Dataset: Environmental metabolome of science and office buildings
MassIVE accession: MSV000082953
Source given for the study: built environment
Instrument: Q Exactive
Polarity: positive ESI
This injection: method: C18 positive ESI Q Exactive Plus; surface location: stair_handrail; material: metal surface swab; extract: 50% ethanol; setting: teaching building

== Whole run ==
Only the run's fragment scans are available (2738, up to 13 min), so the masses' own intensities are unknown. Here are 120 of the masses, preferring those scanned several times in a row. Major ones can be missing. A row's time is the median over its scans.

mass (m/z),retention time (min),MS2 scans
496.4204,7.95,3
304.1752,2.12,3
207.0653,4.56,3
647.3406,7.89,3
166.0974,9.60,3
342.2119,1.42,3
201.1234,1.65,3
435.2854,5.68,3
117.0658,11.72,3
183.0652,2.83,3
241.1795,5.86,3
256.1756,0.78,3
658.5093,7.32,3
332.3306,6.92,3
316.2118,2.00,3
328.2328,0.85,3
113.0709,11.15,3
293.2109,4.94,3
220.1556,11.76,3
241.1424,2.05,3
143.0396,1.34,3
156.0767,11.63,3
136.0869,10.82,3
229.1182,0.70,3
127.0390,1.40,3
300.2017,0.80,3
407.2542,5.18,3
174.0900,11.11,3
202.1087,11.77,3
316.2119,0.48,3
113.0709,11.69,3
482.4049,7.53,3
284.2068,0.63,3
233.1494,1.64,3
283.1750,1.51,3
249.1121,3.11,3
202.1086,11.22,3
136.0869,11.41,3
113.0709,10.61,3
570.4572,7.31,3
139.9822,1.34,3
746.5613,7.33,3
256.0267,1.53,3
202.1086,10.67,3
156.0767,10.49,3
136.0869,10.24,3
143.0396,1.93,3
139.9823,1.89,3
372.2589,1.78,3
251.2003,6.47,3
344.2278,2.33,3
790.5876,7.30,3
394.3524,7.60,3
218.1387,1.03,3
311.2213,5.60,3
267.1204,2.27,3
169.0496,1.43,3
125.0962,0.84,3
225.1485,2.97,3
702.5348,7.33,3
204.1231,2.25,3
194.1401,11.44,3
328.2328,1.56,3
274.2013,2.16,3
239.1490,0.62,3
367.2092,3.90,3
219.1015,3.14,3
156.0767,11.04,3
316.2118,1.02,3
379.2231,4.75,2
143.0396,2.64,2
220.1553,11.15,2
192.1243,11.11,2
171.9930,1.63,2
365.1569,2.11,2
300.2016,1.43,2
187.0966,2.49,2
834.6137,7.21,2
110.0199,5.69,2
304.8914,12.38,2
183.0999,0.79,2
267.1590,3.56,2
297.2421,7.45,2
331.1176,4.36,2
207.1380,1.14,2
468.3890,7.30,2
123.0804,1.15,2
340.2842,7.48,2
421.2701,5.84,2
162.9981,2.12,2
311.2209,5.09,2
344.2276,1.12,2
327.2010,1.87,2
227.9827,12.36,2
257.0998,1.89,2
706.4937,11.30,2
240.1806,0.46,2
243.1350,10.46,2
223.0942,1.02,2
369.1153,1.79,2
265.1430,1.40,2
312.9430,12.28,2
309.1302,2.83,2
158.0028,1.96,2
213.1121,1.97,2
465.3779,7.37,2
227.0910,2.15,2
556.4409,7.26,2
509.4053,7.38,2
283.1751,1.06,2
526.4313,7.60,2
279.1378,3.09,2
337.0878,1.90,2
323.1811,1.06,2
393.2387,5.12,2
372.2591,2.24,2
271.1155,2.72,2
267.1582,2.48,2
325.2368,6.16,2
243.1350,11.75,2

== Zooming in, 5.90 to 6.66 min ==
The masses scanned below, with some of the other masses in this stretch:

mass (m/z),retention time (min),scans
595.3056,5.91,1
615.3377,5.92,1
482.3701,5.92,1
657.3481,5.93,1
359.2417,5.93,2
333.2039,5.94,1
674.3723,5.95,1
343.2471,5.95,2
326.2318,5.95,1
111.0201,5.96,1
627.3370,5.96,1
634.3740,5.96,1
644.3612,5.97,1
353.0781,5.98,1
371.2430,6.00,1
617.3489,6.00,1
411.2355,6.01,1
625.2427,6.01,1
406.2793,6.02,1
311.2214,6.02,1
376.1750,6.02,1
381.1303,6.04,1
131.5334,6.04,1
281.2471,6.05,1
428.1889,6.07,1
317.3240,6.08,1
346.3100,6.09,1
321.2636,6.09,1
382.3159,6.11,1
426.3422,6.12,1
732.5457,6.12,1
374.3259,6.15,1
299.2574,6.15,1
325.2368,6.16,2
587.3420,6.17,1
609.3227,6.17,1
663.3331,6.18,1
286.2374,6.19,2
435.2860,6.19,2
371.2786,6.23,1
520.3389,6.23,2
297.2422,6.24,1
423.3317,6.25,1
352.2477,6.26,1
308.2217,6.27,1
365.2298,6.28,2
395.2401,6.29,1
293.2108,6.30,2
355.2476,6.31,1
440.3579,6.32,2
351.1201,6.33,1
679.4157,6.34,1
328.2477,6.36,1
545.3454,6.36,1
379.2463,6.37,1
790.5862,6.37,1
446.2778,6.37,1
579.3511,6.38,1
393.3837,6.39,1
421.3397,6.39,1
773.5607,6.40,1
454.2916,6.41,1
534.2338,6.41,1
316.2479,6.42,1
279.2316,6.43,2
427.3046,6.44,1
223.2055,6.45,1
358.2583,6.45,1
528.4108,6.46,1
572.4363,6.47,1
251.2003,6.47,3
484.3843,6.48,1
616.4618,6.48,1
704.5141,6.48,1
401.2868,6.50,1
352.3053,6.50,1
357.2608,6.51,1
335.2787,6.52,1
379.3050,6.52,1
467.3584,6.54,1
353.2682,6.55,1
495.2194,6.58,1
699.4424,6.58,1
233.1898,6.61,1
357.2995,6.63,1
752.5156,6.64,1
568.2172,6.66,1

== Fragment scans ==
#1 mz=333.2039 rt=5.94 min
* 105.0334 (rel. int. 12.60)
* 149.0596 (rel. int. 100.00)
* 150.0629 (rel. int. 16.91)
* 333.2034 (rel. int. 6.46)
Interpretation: Ion formula probably C18H30NaO4+. Another ion of the same compound would help confirm this. Estimated probability 0.87.
Assigned peaks: 105.0334 = C7H5O+; 149.0596 = C9H9O2+; 333.2034 = precursor

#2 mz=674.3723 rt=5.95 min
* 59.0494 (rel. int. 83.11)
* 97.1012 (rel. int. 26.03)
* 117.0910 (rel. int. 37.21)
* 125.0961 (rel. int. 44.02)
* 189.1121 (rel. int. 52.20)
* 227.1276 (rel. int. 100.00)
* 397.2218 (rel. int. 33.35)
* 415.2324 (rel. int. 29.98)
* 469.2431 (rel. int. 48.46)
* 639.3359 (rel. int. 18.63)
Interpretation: Tentative formulas, best first: C33H56NO13+ 0.17. Mass differences fit H2O + NH3 to 639.3359. Small ions: 125.0961 C8H13O+, 117.0910 C6H13O2+, 97.1012 C7H13+, 59.0494 C3H7O+.

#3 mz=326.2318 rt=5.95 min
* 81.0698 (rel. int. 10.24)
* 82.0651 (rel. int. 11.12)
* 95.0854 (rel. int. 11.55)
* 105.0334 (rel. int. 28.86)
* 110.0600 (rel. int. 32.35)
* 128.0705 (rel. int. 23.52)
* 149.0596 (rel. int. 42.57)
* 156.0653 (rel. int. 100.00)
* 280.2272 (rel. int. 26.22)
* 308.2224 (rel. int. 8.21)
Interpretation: A weak lead: FA 16:2;O amide of glycine, C18H31NO4, [M+H]+. Estimated probability 0.51.
Assigned peaks: 81.0698 = C6H9+; 82.0651 = C5H8N+; 95.0854 = C7H11+; 105.0334 = C7H5O+; 110.0600 = C6H8NO+; 128.0705 = C6H10NO2+ loss of C12H22O2; 149.0596 = C9H9O2+; 156.0653 = C7H10NO3+ loss of C11H22O; 280.2272 = C17H30NO2+ loss of CH2O2; 308.2224 = C18H30NO3+ loss of H2O

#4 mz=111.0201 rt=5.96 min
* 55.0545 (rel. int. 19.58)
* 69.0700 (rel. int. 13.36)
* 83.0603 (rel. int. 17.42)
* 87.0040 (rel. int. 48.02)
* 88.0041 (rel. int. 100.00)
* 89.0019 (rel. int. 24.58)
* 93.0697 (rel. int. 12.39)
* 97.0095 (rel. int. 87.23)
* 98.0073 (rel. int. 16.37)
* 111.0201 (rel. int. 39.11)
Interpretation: No annotation.

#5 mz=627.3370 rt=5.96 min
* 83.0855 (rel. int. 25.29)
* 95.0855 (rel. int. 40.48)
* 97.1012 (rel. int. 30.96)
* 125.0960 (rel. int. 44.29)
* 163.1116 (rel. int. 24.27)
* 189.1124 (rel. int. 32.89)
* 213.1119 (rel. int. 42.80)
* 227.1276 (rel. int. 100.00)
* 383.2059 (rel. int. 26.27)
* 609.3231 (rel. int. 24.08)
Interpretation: Tentative formulas, best first: C32H51O12+ 0.86. Top candidate: [M+H]+ of C32H50O12. Assuming C32H51O12+: fragment formulas: 383.2059 C20H31O7+, 227.1276 C12H19O4+, 213.1119 C11H17O4+, 189.1124 C9H17O4+, 163.1116 C11H15O+, 125.0960 C8H13O+, 97.1012 C7H13+, 95.0855 C7H11+, 83.0855 C6H11+.

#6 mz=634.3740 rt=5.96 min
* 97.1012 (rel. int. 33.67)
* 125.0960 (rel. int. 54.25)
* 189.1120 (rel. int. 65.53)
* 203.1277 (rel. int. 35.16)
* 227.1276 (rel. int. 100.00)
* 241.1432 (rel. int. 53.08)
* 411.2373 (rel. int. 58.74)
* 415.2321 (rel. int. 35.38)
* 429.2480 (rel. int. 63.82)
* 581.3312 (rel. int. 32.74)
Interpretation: Small ions: 125.0960 C8H13O+, 97.1012 C7H13+.

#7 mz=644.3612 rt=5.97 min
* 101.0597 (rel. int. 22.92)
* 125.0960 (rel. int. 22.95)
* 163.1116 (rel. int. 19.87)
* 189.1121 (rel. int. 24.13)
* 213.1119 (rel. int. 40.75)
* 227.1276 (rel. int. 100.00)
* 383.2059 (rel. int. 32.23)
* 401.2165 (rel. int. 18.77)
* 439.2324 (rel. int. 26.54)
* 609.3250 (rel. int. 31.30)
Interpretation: Tentative formulas, best first: C32H54NO12+ 0.14. Mass differences fit H2O + NH3 to 609.3250. Small ions: 163.1116 C11H15O+, 125.0960 C8H13O+, 101.0597 C5H9O2+.

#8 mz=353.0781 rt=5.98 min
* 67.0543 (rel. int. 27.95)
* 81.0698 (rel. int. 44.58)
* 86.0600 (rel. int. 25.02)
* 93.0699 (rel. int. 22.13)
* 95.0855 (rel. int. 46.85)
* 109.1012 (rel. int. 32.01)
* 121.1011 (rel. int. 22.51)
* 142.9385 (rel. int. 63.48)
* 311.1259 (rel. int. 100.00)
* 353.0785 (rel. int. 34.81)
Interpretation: Ion C18H18KO5+, likely [M+K]+ of C18H18O5; structure open. This scan alone may not settle the call. Estimated probability 0.72.
Assigned peaks: 67.0543 = C5H7+; 81.0698 = C6H9+; 93.0699 = C7H9+; 95.0855 = C7H11+; 109.1012 = C8H13+; 121.1011 = C9H13+; 142.9385 = C2KO5+; 353.0785 = precursor

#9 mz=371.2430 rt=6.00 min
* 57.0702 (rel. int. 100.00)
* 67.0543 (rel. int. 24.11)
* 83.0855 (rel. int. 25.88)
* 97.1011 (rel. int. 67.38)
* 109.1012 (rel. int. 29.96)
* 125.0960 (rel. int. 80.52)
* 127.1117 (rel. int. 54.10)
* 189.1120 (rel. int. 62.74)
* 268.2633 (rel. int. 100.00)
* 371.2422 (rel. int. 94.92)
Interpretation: Ion formula probably C20H35O6+. Estimated probability 0.88.
Assigned peaks: 57.0702 = C4H9+; 67.0543 = C5H7+; 83.0855 = C6H11+; 97.1011 = C7H13+; 109.1012 = C8H13+; 125.0960 = C8H13O+; 127.1117 = C8H15O+; 189.1120 = C9H17O4+ loss of C11H18O2; 371.2422 = precursor

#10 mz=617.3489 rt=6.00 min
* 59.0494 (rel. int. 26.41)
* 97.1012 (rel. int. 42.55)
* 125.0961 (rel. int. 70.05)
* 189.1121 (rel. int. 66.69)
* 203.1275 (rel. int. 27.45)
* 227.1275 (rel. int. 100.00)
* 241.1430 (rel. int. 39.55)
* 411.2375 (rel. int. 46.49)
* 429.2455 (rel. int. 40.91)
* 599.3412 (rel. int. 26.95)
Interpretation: Small ions: 125.0961 C8H13O+, 97.1012 C7H13+, 59.0494 C3H7O+.

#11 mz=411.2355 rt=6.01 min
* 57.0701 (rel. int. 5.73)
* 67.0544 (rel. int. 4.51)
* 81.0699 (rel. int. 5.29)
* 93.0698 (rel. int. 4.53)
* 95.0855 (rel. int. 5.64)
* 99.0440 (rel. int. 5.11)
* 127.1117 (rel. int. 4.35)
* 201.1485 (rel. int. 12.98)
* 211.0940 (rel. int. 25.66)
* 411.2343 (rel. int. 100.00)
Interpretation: Ion formula probably C20H36NaO7+.
Assigned peaks: 57.0701 = C4H9+; 67.0544 = C5H7+; 81.0699 = C6H9+; 93.0698 = C7H9+; 95.0855 = C7H11+; 99.0440 = C5H7O2+; 127.1117 = C8H15O+; 201.1485 = C11H21O3+; 211.0940 = C9H16NaO4+; 411.2343 = precursor

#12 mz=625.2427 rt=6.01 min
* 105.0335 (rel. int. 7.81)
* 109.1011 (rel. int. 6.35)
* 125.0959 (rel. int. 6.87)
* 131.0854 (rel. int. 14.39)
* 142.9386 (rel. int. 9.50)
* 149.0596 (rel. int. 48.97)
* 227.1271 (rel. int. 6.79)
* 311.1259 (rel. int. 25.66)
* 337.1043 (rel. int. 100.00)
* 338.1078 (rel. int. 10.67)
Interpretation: Small ions: 131.0854 C10H11+, 125.0959 C8H13O+, 109.1011 C8H13+.

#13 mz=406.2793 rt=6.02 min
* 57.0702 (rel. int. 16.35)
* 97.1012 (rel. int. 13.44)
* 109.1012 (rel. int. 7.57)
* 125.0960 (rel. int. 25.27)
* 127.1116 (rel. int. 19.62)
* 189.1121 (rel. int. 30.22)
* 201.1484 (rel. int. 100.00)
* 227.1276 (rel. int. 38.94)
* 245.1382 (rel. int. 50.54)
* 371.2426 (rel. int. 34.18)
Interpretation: Ion formula probably C20H40NO7+.
Assigned peaks: 57.0702 = C4H9+; 97.1012 = C7H13+; 109.1012 = C8H13+; 125.0960 = C8H13O+; 127.1116 = C8H15O+; 189.1121 = C9H17O4+; 201.1484 = C11H21O3+; 245.1382 = C12H21O5+ loss of C8H19NO2; 371.2426 = C20H35O6+ loss of H2O + NH3

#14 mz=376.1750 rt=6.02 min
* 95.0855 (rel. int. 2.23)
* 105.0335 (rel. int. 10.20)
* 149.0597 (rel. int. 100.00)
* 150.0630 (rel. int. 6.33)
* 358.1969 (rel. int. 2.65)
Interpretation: [M+NH4]+ of C20H22O6, probably Triethylene glycol dibenzoate, O=C(OCCOCCOCCOC(=O)c1ccccc1)c1ccccc1. Estimated probability 0.79. Likely class: Benzene and substituted derivatives.
Assigned peaks: 105.0335 = C7H5O+ benzoyl; 149.0597 = C9H9O2+ (piece *CCOC(=O)c1ccccc1)
Ranked candidates for C20H22O6 [M+NH4]+: Triethylene glycol dibenzoate, O=C(OCCOCCOCCOC(=O)c1ccccc1)c1ccccc1: 0.79; something else: 0.21

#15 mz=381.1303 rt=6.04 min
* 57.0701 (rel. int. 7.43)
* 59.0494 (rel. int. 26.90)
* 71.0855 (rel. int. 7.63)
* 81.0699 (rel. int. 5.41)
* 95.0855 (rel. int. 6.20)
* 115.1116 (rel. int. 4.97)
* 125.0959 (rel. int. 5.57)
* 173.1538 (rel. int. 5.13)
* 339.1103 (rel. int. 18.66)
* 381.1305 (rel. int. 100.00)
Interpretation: Elutes with scan 14, and together they fit one molecule, C20H22O6, as [M+NH4]+ there and [M+Na]+ here. [M+Na]+ of C20H22O6; best candidate, uncertain: Triethylene glycol dibenzoate, O=C(OCCOCCOCCOC(=O)c1ccccc1)c1ccccc1. Estimated probability 0.54. Likely class: Benzene and substituted derivatives. Another ion of the same compound would help confirm this.
Assigned peaks: 57.0701 = C4H9+; 59.0494 = C3H7O+; 71.0855 = C5H11+; 81.0699 = C6H9+; 95.0855 = C7H11+; 115.1116 = C7H15O+; 125.0959 = C8H13O+; 381.1305 = precursor

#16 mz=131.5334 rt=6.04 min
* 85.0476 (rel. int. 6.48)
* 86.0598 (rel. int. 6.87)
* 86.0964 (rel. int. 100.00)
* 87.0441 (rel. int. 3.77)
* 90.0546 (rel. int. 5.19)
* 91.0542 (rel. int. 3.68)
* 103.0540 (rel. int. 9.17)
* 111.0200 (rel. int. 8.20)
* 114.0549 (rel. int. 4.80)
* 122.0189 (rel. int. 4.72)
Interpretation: Unknown.

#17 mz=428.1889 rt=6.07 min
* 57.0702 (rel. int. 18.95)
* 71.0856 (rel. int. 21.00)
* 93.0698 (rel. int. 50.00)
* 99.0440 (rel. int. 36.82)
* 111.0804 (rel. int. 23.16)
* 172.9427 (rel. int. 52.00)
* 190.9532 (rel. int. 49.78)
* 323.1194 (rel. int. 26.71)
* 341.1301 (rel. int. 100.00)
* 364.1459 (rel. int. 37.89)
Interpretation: Small ions: 111.0804 C7H11O+, 99.0440 C5H7O2+, 93.0698 C7H9+, 71.0856 C5H11+, 57.0702 C4H9+.

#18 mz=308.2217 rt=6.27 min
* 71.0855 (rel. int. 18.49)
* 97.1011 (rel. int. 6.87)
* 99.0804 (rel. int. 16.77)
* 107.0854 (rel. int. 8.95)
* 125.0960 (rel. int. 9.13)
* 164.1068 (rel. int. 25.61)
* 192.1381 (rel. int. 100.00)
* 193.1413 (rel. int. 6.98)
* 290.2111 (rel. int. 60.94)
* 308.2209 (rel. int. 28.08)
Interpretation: Composition C18H30NO3+; not identified further. Estimated probability 0.99.
Assigned peaks: 71.0855 = C5H11+; 97.1011 = C7H13+; 99.0804 = C6H11O+; 107.0854 = C8H11+; 125.0960 = C8H13O+ loss of C10H17NO2; 164.1068 = C10H14NO+ loss of C8H16O2; 192.1381 = C12H18NO+ loss of C6H12O2; 290.2111 = C18H28NO2+ loss of H2O; 308.2209 = precursor

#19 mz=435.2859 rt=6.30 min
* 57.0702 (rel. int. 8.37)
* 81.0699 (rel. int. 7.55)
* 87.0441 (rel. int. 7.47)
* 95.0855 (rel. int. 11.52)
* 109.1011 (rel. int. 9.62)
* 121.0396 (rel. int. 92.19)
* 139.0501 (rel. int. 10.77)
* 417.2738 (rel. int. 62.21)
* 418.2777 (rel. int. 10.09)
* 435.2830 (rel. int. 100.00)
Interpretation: Level 4: C24H39N2O5+.
Assigned peaks: 57.0702 = C4H9+; 81.0699 = C6H9+; 87.0441 = C4H7O2+; 95.0855 = C7H11+; 109.1011 = C8H13+; 121.0396 = C6H5N2O+; 139.0501 = C6H7N2O2+; 417.2738 = C24H37N2O4+ loss of H2O; 435.2830 = precursor

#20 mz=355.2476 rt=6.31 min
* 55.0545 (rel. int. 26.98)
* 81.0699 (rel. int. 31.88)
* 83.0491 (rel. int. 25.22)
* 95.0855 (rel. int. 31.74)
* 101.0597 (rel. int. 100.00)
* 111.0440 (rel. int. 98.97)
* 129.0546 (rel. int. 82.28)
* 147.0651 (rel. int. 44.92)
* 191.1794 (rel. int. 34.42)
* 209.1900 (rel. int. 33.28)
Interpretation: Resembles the [M+H-H2O]+ spectrum of 3-hydroxytetradecanoyl glutamic acid (CCCCCCCCCCCC(O)CC(=O)NC(CCC(=O)O)C(=O)O, m/z 356.2431); the precursor differs by +CH -N. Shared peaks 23, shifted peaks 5. Ion formula C20H35O5+. The link is tentative.
Assigned peaks: 55.0545 = C4H7+; 81.0699 = C6H9+; 83.0491 = C5H7O+; 95.0855 = C7H11+; 101.0597 = C5H9O2+; 129.0546 = C6H9O3+; 147.0651 = C6H11O4+; 191.1794 = C14H23+ loss of C6H12O5; 209.1900 = C14H25O+ loss of C6H10O4

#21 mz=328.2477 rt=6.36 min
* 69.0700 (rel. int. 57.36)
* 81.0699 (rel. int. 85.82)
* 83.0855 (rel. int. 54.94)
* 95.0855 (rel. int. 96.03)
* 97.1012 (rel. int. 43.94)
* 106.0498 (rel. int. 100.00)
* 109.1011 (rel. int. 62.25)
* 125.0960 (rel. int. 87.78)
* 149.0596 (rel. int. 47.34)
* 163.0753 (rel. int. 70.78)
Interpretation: Composition C18H34NO4+; not identified further. Estimated probability 1.00.
Assigned peaks: 69.0700 = C5H9+; 81.0699 = C6H9+; 83.0855 = C6H11+; 95.0855 = C7H11+; 97.1012 = C7H13+; 109.1011 = C8H13+; 125.0960 = C8H13O+; 149.0596 = C9H9O2+; 163.0753 = C10H11O2+

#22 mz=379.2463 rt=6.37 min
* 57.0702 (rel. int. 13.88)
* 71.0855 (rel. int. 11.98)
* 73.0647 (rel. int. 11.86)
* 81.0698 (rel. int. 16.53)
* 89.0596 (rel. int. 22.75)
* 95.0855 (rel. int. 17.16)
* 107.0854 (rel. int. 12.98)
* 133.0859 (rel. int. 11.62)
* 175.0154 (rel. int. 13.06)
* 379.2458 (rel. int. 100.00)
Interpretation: Ion formula probably C22H35O5+. This scan alone may not settle the call. Estimated probability 0.57.
Assigned peaks: 57.0702 = C4H9+; 71.0855 = C5H11+; 73.0647 = C4H9O+; 81.0698 = C6H9+; 95.0855 = C7H11+; 107.0854 = C8H11+; 379.2458 = precursor

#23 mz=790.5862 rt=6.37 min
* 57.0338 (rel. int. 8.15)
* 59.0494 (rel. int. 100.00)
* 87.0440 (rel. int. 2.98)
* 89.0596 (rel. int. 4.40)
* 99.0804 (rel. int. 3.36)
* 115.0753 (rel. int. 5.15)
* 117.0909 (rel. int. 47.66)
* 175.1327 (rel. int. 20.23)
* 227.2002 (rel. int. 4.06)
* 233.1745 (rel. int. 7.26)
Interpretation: [M+NH4]+ of C39H80O14, probably CC(O)COC(C)COC(C)COC(C)COC(C)COC(C)COC(C)COC(C)COC(C)COC(C)COC(C)COC(C)COC(C)CO. Estimated probability 0.76.
Assigned peaks: 57.0338 = C3H5O+; 59.0494 = C3H7O+; 89.0596 = C4H9O2+ (piece *COC(C)CO); 115.0753 = C6H11O2+; 117.0909 = C6H13O2+; 175.1327 = C9H19O3+; 227.2002 = C14H27O2+; 233.1745 = C12H25O4+
Ranked candidates for C39H80O14 [M+NH4]+: CC(O)COC(C)COC(C)COC(C)COC(C)COC(C)COC(C)COC(C)COC(C)COC(C)COC(C)COC(C)COC(C)CO: 0.76; something else: 0.24

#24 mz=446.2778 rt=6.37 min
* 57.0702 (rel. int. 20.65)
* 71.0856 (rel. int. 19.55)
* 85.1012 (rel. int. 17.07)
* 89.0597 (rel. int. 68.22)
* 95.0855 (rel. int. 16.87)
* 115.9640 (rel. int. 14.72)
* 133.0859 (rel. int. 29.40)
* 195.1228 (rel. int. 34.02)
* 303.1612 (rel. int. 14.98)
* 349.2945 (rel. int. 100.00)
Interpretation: Small ions: 133.0859 C6H13O3+, 95.0855 C7H11+, 89.0597 C4H9O2+, 85.1012 C6H13+, 71.0856 C5H11+, 57.0702 C4H9+.

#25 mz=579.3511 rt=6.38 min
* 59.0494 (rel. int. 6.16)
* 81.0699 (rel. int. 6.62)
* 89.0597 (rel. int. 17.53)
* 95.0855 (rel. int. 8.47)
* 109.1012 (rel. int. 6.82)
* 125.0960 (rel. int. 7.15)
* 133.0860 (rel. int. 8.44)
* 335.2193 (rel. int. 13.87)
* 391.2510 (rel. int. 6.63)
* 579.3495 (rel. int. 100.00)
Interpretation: Small ions: 133.0860 C6H13O3+, 125.0960 C8H13O+, 109.1012 C8H13+, 95.0855 C7H11+, 89.0597 C4H9O2+, 81.0699 C6H9+, 59.0494 C3H7O+.

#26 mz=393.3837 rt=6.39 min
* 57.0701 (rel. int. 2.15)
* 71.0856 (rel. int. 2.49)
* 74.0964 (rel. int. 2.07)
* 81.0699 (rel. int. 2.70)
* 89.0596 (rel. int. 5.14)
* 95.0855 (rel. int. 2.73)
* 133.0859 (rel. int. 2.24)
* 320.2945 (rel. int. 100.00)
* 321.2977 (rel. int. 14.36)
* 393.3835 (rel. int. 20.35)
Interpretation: Tentatively CCCCCC=CCC=CCCCCCCCC(=O)NCCC[N+](C)(C)CC or a related isomer (C25H49N2O, [M]+). Estimated probability 0.54.
Assigned peaks: 320.2945 = C21H38NO+ loss of C4H11N; 393.3835 = precursor

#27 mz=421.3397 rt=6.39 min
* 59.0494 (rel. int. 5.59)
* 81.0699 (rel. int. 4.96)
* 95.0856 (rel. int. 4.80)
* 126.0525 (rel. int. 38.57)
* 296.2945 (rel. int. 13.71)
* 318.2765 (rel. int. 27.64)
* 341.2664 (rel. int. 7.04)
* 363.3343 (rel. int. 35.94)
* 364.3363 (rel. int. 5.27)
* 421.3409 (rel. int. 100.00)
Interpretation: Tentatively pendecamaine, CCCCCCCCCCCCCCCC(=O)NCCC[N+](C)(C)CC(=O)[O-] or a related isomer (C23H46N2O3, [M+Na]+). Estimated probability 0.53.
Assigned peaks: 59.0494 = C3H7O+; 81.0699 = C6H9+; 95.0856 = C7H11+; 126.0525 = C4H9NNaO2+; 296.2945 = C19H38NO+ loss of C4H8NNaO2; 318.2765 = C19H37NNaO+ loss of C4H9NO2; 363.3343 = C21H44N2NaO+ loss of C2H2O2; 421.3409 = precursor

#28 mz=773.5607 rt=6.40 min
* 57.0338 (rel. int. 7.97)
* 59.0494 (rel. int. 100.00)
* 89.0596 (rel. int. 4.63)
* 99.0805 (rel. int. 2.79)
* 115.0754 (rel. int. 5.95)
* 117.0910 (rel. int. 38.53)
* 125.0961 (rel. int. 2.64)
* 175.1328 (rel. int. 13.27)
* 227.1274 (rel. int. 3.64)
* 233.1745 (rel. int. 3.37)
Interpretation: Appears at about the same time as scan 23, and together they fit one molecule, C39H80O14, as [M+NH4]+ there and [M+H]+ here. That would make the ion C39H81O14+.
Assigned peaks: 57.0338 = C3H5O+; 59.0494 = C3H7O+; 89.0596 = C4H9O2+; 115.0754 = C6H11O2+; 117.0910 = C6H13O2+; 175.1328 = C9H19O3+

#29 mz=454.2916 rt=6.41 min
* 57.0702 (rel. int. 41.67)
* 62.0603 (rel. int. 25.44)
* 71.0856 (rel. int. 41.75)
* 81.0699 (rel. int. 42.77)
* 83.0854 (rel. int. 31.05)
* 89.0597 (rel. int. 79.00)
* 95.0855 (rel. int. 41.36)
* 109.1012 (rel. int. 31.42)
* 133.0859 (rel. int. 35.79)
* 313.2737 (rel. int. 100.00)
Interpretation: Fragments are those of a lysophosphatidylethanolamine. Mass fits LPE 16:0, C21H44NO7P, as [M+H]+. The spectrum gives chain length, not branching or attachment site.
Assigned peaks: 57.0702 = C4H9+; 62.0603 = C2H8NO+; 71.0856 = C5H11+; 81.0699 = C6H9+; 83.0854 = C6H11+; 89.0597 = C4H9O2+; 95.0855 = C7H11+; 109.1012 = C8H13+; 133.0859 = C6H13O3+; 313.2737 = C19H37O3+ loss of C2H8NO4P

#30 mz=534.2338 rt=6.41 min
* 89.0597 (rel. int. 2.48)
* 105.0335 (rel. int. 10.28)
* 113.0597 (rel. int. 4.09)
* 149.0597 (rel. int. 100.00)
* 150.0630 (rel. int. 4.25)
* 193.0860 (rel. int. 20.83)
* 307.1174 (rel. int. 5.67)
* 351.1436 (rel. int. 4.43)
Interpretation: Ion C27H36NO10+, likely [M+NH4]+ of C27H32O10; structure open. Estimated probability 0.97.
Assigned peaks: 105.0335 = C7H5O+; 113.0597 = C6H9O2+; 149.0597 = C9H9O2+; 193.0860 = C11H13O3+; 307.1174 = C16H19O6+; 351.1436 = C18H23O7+ loss of C9H13NO3
Ranked candidates for C27H32O10 [M+NH4]+: O=C(CCCC(=O)OCCOCCOC(=O)c1ccccc1)OCCOCCOC(=O)c1ccccc1 (in silico): 0.20; something else: 0.80

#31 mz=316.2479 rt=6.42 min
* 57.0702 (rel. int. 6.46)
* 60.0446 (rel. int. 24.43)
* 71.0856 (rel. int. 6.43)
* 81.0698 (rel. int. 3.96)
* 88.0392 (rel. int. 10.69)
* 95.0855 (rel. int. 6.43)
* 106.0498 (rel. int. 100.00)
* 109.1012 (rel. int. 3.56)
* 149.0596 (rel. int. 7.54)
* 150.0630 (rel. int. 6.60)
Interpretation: Level 2: C17H33NO4 | [M+H]+ | CCCCCCCCCCCCCC(=O)NC(CO)C(=O)O Branching and double-bond position are not determined by this spectrum.
Assigned peaks: 57.0702 = C4H9+; 60.0446 = C2H6NO+; 71.0856 = C5H11+; 81.0698 = C6H9+; 88.0392 = C3H6NO2+; 95.0855 = C7H11+; 106.0498 = C3H8NO3+; 109.1012 = C8H13+

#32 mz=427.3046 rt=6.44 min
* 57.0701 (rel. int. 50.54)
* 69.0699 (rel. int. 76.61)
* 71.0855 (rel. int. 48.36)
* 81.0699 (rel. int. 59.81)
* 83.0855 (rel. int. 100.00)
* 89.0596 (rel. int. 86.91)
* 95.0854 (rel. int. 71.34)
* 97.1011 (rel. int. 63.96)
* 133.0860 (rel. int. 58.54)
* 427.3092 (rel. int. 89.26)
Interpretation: Tentative formulas, best first: C24H43O6+ 0.87. Top candidate: [M+H]+ of C24H42O6. Assuming C24H43O6+: assigned ions: 97.1011 C7H13+, 95.0854 C7H11+, 83.0855 C6H11+, 81.0699 C6H9+, 71.0855 C5H11+, 69.0699 C5H9+, 57.0701 C4H9+.

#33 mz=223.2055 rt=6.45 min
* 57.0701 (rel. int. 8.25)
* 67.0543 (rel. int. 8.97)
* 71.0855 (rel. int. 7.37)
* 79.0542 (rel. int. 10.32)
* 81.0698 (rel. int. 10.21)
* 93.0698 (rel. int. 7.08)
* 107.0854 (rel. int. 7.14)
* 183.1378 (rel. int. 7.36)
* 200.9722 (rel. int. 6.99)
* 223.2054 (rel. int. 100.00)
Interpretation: Composition C15H27O+; not identified further. Estimated probability 1.00.
Assigned peaks: 57.0701 = C4H9+ loss of C11H18O; 67.0543 = C5H7+ loss of C10H20O; 71.0855 = C5H11+ loss of C10H16O; 79.0542 = C6H7+ loss of C9H20O; 81.0698 = C6H9+ loss of C9H18O; 93.0698 = C7H9+ loss of C8H18O; 107.0854 = C8H11+ loss of C7H16O; 223.2054 = precursor

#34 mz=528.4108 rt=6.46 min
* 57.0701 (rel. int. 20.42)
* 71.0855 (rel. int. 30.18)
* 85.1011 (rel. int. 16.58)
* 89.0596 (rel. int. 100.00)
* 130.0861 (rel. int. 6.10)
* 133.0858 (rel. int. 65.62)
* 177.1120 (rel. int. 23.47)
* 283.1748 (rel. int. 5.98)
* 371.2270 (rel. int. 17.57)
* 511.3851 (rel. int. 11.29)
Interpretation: Tentatively CCCCCCCCCCOCCOCCOCCOCCOCCOCCOCCOCCO or a related isomer (C26H54O9, [M+NH4]+). Estimated probability 0.70.
Assigned peaks: 57.0701 = C4H9+; 71.0855 = C5H11+; 85.1011 = C6H13+; 89.0596 = C4H9O2+; 133.0858 = C6H13O3+; 177.1120 = C8H17O4+; 283.1748 = C12H27O7+; 371.2270 = C16H35O9+ loss of C10H23N; 511.3851 = C26H55O9+ loss of NH3

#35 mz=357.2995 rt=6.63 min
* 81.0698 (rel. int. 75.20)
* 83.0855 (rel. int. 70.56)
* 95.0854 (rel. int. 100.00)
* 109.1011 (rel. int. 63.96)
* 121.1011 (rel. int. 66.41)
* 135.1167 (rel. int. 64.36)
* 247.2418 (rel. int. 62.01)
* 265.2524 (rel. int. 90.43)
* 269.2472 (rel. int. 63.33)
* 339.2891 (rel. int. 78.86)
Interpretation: [M+H]+ of MG 18:1, C21H40O4. Estimated probability 0.95.
Assigned peaks: 81.0698 = C6H9+; 83.0855 = C6H11+; 95.0854 = C7H11+; 109.1011 = C8H13+; 121.1011 = C9H13+; 135.1167 = C10H15+; 247.2418 = C18H31+; 265.2524 = C18H33O+ loss of C3H8O3; 269.2472 = C17H33O2+ loss of C4H8O2; 339.2891 = C21H39O3+ loss of H2O

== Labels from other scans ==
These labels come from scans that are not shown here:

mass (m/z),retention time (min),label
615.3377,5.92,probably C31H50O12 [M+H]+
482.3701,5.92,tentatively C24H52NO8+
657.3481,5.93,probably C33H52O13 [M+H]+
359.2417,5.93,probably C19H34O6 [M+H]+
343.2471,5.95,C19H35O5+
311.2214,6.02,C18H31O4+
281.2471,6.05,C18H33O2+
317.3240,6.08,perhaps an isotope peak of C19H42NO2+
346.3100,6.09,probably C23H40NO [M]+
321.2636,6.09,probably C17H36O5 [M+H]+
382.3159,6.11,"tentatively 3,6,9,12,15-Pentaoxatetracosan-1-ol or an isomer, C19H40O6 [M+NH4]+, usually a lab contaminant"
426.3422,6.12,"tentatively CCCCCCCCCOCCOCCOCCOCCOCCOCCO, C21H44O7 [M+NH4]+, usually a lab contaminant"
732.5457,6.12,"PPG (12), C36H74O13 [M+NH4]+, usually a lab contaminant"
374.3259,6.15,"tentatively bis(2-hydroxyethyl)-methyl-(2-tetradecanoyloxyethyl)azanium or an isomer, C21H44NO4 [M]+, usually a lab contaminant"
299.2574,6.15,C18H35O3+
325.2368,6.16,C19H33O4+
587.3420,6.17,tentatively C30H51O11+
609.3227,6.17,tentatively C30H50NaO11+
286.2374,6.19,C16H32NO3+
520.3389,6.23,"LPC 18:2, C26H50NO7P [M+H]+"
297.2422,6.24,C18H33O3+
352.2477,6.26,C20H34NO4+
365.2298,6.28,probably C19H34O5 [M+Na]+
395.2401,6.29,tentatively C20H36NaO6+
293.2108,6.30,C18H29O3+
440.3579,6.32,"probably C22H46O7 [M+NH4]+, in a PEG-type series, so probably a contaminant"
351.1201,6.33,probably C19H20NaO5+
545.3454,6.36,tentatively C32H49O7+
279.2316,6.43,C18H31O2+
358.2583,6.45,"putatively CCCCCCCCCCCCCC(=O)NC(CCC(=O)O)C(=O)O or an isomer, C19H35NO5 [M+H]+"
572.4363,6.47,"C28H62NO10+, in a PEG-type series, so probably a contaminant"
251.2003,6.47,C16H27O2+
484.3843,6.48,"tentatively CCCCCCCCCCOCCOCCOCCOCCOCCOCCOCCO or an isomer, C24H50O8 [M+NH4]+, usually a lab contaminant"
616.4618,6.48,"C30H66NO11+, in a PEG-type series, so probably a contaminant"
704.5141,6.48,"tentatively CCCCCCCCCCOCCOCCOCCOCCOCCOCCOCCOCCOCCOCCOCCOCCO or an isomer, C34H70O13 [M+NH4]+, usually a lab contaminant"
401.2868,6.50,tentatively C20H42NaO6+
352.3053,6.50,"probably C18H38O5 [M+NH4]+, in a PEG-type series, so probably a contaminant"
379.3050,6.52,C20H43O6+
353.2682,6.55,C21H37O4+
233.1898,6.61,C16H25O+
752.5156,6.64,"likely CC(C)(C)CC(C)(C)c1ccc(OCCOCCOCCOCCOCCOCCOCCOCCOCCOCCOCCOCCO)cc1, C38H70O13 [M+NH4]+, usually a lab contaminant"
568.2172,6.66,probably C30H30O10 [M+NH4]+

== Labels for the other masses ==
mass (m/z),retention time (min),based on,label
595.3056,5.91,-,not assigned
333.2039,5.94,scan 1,tentatively C18H30NaO4+
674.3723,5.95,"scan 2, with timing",probably [M+NH4]+ of the molecule that gives 657.3481 (C33H52O13)
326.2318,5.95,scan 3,"tentatively FA 16:2;O amide of glycine, C18H31NO4 [M+H]+"
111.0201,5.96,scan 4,not assigned
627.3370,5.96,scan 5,not assigned
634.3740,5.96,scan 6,not assigned
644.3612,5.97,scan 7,not assigned
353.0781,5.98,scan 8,probably C18H18O5 [M+K]+
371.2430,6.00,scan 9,tentatively C20H35O6+
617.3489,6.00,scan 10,not assigned
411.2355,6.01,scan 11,tentatively C20H36NaO7+
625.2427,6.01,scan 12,not assigned
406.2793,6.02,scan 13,tentatively C20H40NO7+
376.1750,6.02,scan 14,"likely Triethylene glycol dibenzoate, C20H22O6 [M+NH4]+, usually a lab contaminant"
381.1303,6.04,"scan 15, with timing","probably [M+Na]+ of the molecule that gives 376.1750 (likely Triethylene glycol dibenzoate), usually a lab contaminant"
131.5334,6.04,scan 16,not assigned
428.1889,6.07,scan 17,not assigned
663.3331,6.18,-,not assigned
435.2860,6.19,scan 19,C24H39N2O5+
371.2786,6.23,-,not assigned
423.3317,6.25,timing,"probably [M+H]+ of the molecule that gives 440.3579 (C22H46O7), in a PEG-type series, so probably a contaminant"
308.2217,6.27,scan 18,C18H30NO3+
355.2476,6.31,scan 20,C20H35O5+
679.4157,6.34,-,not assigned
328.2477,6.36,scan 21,C18H34NO4+
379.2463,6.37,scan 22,tentatively C22H35O5+
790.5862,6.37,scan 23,"likely CC(O)COC(C)COC(C)COC(C)COC(C)COC(C)COC(C)COC(C)COC(C)COC(C)COC(C)COC(C)COC(C)CO, C39H80O14 [M+NH4]+, usually a lab contaminant"
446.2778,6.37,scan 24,not assigned
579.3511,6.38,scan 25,not assigned
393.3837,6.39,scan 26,"tentatively CCCCCC=CCC=CCCCCCCCC(=O)NCCC[N+](C)(C)CC or an isomer, C25H49N2O [M]+, usually a lab contaminant"
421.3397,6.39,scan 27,"tentatively pendecamaine or an isomer, C23H46N2O3 [M+Na]+, usually a lab contaminant"
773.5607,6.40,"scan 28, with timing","probably [M+H]+ of the molecule that gives 790.5862 (C39H80O14), usually a lab contaminant"
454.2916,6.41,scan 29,"LPE 16:0, C21H44NO7P [M+H]+"
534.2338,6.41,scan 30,probably C27H32O10 [M+NH4]+
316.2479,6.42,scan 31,"putatively CCCCCCCCCCCCCC(=O)NC(CO)C(=O)O or an isomer, C17H33NO4 [M+H]+"
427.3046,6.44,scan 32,not assigned
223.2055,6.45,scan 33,C15H27O+
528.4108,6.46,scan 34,"tentatively CCCCCCCCCCOCCOCCOCCOCCOCCOCCOCCOCCO or an isomer, C26H54O9 [M+NH4]+, usually a lab contaminant"
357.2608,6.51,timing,"probably [M+Na]+ of the molecule that gives 352.3053 (C18H38O5), in a PEG-type series, so probably a contaminant"
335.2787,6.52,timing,"probably [M+H]+ of the molecule that gives 352.3053 (C18H38O5), in a PEG-type series, so probably a contaminant"
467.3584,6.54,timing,"probably [M+H]+ of the molecule that gives 484.3843 (tentatively CCCCCCCCCCOCCOCCOCCOCCOCCOCCOCCO or an isomer), usually a lab contaminant"
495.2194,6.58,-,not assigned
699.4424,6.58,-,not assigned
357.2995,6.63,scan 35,"MG 18:1, C21H40O4 [M+H]+"

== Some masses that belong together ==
- At 5.93 min, 2 masses probably come from one molecule, C33H52O13: 657.3481 [M+H]+ and 674.3723 [M+NH4]+.
- At 6.02 min, 2 masses probably come from one molecule, likely Triethylene glycol dibenzoate (C20H22O6), usually a lab contaminant: 376.1750 [M+NH4]+ and 381.1303 [M+Na]+.
- At 6.32 min, 2 masses probably come from one molecule, C22H46O7, in a PEG-type series, so probably a contaminant: 440.3579 [M+NH4]+ and 423.3317 [M+H]+.
- At 6.37 min, 2 masses probably come from one molecule, likely CC(O)COC(C)COC(C)COC(C)COC(C)COC(C)COC(C)COC(C)COC(C)COC(C)COC(C)COC(C)COC(C)CO (C39H80O14), usually a lab contaminant: 790.5862 [M+NH4]+ and 773.5607 [M+H]+.
- At 6.48 min, 2 masses probably come from one molecule, tentatively CCCCCCCCCCOCCOCCOCCOCCOCCOCCOCCO or an isomer (C24H50O8), usually a lab contaminant: 484.3843 [M+NH4]+ and 467.3584 [M+H]+.
- At 6.50 min, 3 masses probably come from one molecule, C18H38O5, in a PEG-type series, so probably a contaminant: 352.3053 [M+NH4]+, 335.2787 [M+H]+ and 357.2608 [M+Na]+.